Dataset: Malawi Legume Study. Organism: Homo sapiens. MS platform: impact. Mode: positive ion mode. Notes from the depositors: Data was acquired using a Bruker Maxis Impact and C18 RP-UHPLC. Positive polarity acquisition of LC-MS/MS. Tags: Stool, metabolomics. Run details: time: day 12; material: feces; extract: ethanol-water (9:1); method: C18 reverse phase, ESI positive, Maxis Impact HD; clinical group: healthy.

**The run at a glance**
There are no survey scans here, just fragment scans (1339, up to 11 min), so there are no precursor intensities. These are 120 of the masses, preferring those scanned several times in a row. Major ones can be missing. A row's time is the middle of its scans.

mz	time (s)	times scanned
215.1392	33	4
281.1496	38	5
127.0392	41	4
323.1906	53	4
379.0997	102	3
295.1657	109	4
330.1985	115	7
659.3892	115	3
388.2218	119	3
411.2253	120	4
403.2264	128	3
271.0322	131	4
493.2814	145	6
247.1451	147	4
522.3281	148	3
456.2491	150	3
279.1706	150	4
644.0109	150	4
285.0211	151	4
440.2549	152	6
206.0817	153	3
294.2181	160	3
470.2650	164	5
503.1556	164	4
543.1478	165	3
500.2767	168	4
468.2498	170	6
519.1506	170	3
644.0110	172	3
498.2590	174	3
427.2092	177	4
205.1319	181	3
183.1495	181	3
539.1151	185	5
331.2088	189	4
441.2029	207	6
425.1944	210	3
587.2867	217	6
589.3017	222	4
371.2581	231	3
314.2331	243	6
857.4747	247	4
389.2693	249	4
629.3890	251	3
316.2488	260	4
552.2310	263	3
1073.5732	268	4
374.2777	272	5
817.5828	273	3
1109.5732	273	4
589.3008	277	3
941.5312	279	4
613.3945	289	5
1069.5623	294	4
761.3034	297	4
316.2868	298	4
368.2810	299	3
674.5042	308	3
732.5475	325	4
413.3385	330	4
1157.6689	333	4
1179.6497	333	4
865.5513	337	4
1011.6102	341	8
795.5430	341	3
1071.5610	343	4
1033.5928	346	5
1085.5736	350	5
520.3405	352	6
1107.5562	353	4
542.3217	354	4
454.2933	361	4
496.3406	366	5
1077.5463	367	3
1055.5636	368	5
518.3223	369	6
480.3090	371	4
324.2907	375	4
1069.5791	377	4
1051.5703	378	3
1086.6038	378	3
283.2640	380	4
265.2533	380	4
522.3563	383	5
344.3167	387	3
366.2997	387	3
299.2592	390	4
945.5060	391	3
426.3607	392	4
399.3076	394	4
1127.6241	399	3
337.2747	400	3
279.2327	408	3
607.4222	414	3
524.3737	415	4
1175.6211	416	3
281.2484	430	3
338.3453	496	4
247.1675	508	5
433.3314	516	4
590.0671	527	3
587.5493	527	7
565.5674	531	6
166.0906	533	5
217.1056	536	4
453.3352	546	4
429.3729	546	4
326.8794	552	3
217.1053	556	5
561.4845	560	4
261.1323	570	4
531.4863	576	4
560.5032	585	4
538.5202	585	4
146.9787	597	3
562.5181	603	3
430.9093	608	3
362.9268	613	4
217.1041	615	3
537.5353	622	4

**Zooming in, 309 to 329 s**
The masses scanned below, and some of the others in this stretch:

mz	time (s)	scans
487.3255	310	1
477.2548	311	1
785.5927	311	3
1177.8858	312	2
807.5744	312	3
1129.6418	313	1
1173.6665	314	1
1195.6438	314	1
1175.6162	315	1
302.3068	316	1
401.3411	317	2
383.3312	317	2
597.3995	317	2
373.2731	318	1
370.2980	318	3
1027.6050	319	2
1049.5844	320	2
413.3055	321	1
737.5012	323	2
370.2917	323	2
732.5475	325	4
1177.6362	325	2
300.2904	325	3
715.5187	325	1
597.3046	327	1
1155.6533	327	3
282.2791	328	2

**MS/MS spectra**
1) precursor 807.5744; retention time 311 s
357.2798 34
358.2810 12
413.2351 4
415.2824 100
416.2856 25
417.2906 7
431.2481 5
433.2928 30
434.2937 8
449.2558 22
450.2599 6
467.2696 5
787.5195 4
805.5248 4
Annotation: The ion is C48H80NaO8+. Likely class: Steroids and steroid derivatives.
Peaks:
- 357.2798 = C24H37O2+
- 413.2351 = C25H33O5+
- 449.2558 = C25H37O7+

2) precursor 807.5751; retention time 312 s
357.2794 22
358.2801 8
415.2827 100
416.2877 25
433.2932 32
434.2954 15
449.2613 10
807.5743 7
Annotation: The ion is C48H80NaO8+.
Peaks:
- 357.2794 = C24H37O2+
- 807.5743 = precursor

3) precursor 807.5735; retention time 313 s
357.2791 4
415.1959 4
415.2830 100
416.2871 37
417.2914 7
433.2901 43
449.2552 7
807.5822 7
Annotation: The ion is C48H80NaO8+.
Peaks:
- 449.2552 = C25H37O7+
- 807.5822 = precursor

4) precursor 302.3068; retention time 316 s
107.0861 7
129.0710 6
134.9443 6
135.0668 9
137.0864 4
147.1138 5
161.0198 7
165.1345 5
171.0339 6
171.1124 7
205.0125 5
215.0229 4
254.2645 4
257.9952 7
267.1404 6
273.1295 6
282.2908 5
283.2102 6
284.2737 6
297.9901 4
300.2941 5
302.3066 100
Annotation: Ion formula probably C18H40NO2+. This scan alone may not settle the call.

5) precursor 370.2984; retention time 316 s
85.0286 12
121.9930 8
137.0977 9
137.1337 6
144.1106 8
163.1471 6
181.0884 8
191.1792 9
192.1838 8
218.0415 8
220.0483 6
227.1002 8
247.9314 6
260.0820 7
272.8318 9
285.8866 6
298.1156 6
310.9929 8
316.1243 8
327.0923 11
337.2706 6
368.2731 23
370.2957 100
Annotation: The ion is C21H40NO4+. This scan alone may not settle the call.

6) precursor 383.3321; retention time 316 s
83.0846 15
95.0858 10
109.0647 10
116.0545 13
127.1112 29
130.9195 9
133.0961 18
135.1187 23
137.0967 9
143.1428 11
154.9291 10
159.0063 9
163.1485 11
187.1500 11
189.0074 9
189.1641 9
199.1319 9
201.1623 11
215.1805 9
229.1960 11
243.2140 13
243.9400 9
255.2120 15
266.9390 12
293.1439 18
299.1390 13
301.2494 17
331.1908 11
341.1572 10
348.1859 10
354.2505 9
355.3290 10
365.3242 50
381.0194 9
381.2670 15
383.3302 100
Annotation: Ion formula probably C27H43O+.

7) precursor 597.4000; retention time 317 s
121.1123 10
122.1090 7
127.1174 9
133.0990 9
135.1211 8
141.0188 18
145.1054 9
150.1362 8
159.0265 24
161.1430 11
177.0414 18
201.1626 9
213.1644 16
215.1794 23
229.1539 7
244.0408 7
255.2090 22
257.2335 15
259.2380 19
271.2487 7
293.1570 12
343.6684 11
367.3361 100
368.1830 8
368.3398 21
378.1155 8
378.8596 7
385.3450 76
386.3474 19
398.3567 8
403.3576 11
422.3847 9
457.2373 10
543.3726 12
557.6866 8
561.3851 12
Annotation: The ion is C33H57O9+. Likely class: Steroids and steroid derivatives.
Peaks:
- 141.0188 = C6H5O4+
- 201.1626 = C15H21+
- 213.1644 = C16H21+
- 215.1794 = C16H23+
- 255.2090 = C19H27+
- 367.3361 = C27H43+
- 385.3450 = C27H45O+
- 403.3576 = C27H47O2+

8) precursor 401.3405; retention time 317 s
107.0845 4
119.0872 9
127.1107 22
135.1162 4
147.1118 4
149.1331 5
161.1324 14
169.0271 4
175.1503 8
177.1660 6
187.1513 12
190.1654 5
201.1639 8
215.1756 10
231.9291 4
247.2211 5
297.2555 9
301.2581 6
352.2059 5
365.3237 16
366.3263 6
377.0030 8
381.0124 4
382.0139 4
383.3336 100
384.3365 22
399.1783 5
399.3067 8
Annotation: Likely formula C27H44O2 ([M+H]+, ion C27H45O2+).
Peaks:
- 107.0845 = C8H11+
- 127.1107 = C8H15O+
- 135.1162 = C10H15+
- 149.1331 = C11H17+
- 161.1324 = C12H17+
- 201.1639 = C15H21+
- 297.2555 = C22H33+
- 383.3336 = C27H43O+
Candidates for C27H44O2 [M+H]+, with the chance of each:
- alfacalcidol, C=C1C(=CC=C2CCCC3(C)C2CCC3C(C)CCCC(C)C)CC(O)CC1O 0.46
- 3beta-hydroxy-5-cholesten-26-al, CC(C=O)CCCC(C)C1CCC2C3CC=C4CC(O)CCC4(C)C3CCC12C 0.08
- other 0.46

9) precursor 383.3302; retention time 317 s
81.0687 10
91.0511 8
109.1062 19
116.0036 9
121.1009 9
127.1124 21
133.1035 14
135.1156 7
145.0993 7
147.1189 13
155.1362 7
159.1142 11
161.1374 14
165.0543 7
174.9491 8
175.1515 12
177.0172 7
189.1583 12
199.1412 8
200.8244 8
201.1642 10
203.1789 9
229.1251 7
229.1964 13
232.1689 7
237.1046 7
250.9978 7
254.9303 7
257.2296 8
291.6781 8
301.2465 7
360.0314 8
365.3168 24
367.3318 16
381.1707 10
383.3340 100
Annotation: The ion is C27H43O+.

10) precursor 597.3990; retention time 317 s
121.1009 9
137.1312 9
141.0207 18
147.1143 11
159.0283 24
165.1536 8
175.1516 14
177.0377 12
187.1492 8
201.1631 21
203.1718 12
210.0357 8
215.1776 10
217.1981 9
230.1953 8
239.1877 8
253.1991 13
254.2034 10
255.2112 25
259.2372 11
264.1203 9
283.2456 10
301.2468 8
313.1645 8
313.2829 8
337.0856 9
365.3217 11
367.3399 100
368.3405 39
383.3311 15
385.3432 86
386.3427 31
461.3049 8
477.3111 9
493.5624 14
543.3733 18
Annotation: The ion is C33H57O9+. This scan alone may not settle the call.

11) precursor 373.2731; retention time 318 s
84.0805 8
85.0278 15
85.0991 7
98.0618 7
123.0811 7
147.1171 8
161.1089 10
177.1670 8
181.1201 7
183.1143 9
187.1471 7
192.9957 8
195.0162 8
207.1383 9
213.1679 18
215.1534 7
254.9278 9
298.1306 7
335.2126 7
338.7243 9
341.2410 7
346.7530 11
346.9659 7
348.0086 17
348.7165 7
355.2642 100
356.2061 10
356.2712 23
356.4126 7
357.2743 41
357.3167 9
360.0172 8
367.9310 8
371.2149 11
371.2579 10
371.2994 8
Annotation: The ion is C24H37O3+.
Peaks:
- 85.0278 = C4H5O2+
- 123.0811 = C8H11O+
- 147.1171 = C11H15+
- 187.1471 = C14H19+
- 207.1383 = C13H19O2+
- 355.2642 = C24H35O2+
- 356.2712 = C24H36O2+•

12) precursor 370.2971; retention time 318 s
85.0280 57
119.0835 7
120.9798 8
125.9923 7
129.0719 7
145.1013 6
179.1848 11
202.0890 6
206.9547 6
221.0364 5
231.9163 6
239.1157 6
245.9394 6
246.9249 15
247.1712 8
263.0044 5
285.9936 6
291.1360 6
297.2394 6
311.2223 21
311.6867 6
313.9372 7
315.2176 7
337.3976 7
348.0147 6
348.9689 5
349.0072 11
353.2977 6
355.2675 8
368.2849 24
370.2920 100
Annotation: The ion is C21H40NO4+. This scan alone may not settle the call.

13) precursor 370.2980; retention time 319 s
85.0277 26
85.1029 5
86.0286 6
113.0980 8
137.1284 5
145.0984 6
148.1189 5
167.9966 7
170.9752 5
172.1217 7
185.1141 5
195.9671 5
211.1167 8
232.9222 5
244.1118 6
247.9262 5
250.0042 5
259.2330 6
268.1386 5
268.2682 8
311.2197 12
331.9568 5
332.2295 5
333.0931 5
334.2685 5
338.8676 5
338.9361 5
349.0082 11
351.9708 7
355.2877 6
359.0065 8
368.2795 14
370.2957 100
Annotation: The ion is C21H40NO4+. This scan alone may not settle the call.

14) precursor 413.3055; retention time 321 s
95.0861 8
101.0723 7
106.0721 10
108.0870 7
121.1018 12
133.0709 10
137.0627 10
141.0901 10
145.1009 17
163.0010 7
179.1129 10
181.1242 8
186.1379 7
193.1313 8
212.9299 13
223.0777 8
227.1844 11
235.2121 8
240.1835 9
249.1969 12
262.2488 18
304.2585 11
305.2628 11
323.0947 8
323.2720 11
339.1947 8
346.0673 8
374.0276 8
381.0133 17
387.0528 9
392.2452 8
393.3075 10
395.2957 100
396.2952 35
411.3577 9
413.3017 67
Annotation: The ion is C27H41O3+.
Peaks:
- 95.0861 = C7H11+
- 121.1018 = C9H13+
- 141.0901 = C8H13O2+
- 145.1009 = C11H13+
- 323.2720 = C24H35+
- 395.2957 = C27H39O2+
- 413.3017 = precursor

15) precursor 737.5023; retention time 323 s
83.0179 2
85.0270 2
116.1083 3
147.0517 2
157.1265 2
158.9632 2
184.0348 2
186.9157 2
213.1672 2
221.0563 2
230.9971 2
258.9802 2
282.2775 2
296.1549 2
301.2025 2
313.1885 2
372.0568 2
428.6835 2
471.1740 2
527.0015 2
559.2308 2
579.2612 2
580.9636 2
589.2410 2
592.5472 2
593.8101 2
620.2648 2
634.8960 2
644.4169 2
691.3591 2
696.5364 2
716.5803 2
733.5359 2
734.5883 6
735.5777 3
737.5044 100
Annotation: Ion formula probably C36H74NaO13+. Another ion of the same compound would help confirm this.

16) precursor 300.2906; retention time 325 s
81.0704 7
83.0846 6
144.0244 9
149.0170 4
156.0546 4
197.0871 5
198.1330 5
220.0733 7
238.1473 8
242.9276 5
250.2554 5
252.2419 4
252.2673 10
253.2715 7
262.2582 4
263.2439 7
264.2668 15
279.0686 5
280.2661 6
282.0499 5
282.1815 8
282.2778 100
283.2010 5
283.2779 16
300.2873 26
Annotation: Likely formula C18H37NO2 ([M+H]+, ion C18H38NO2+).
Peaks:
- 81.0704 = C6H9+
- 83.0846 = C6H11+
- 252.2673 = C17H34N+
- 264.2668 = C18H34N+
- 282.2778 = C18H36NO+

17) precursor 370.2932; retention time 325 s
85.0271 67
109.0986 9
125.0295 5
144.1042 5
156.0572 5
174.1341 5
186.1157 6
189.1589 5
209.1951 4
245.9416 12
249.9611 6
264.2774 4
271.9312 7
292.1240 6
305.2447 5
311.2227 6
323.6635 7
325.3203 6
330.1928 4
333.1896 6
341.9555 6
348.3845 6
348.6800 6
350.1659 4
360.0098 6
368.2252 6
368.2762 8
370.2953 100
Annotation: The ion is C21H40NO4+. This scan alone may not settle the call.
Peaks:
- 85.0271 = C4H5O2+
- 311.2227 = C18H31O4+
- 370.2953 = precursor

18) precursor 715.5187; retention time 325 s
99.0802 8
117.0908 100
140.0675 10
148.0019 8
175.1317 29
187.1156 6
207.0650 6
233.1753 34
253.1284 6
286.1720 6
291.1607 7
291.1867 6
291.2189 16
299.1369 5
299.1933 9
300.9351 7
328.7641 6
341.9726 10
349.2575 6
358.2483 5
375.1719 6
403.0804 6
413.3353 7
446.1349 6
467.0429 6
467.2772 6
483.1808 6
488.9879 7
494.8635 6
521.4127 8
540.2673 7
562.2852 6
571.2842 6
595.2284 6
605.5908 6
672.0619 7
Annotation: Tentatively PPG (12), CC(O)COC(C)COC(C)COC(C)COC(C)COC(C)COC(C)COC(C)COC(C)COC(C)COC(C)COC(C)CO or a related isomer (C36H74O13, [M+H]+).
Peaks:
- 99.0802 = C6H11O+
- 117.0908 = C6H13O2+
- 175.1317 = C9H19O3+
- 207.0650 = C11H11O4+
- 233.1753 = C12H25O4+
- 253.1284 = C10H21O7+
- 291.1607 = C17H23O4+
- 291.2189 = C15H31O5+
- 349.2575 = C18H37O6+
Candidates for C36H74O13 [M+H]+, with the chance of each:
- PPG (12), CC(O)COC(C)COC(C)COC(C)COC(C)COC(C)COC(C)COC(C)COC(C)COC(C)COC(C)COC(C)CO 0.45
- other 0.55

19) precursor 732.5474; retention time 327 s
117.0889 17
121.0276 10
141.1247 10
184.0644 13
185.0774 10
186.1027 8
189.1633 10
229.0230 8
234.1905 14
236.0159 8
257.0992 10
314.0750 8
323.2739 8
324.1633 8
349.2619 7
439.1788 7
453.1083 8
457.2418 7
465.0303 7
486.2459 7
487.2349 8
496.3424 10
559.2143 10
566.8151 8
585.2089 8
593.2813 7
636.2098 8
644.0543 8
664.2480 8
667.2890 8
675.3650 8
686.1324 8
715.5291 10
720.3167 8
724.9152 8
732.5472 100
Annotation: Elutes with scan 18, and the two masses fit one molecule, C36H74O13, as [M+H]+ there and [M+NH4]+ here. The ion is then C36H78NO13+.

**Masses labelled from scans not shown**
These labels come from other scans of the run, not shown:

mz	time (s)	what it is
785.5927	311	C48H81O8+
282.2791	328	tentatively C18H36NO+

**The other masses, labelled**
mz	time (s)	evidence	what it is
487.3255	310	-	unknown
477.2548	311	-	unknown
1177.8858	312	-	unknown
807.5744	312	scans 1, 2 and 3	C48H80NaO8+
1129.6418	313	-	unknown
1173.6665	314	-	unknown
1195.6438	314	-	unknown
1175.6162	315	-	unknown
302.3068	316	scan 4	tentatively C18H40NO2+
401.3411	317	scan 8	probably C27H44O2 [M+H]+
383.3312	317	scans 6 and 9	tentatively C27H43O+
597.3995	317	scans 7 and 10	C33H57O9+
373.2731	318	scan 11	C24H37O3+
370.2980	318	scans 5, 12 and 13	probably C21H40NO4+
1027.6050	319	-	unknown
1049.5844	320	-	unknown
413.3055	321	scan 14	C27H41O3+
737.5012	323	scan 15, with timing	probably [M+Na]+ of the molecule that gives 715.5187 (tentatively PPG (12) or an isomer), usually a lab contaminant
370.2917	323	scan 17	probably C21H40NO4+
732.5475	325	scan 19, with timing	probably [M+NH4]+ of the molecule that gives 715.5187 (tentatively PPG (12) or an isomer), usually a lab contaminant
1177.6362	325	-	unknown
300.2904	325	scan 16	probably C18H37NO2 [M+H]+
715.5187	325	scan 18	tentatively PPG (12) or an isomer, C36H74O13 [M+H]+, usually a lab contaminant
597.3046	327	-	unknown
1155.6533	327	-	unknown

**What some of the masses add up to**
- At 325 s, 3 masses probably come from one molecule, tentatively PPG (12) or an isomer (C36H74O13), usually a lab contaminant: 715.5187 [M+H]+, 737.5012 [M+Na]+ and 732.5475 [M+NH4]+.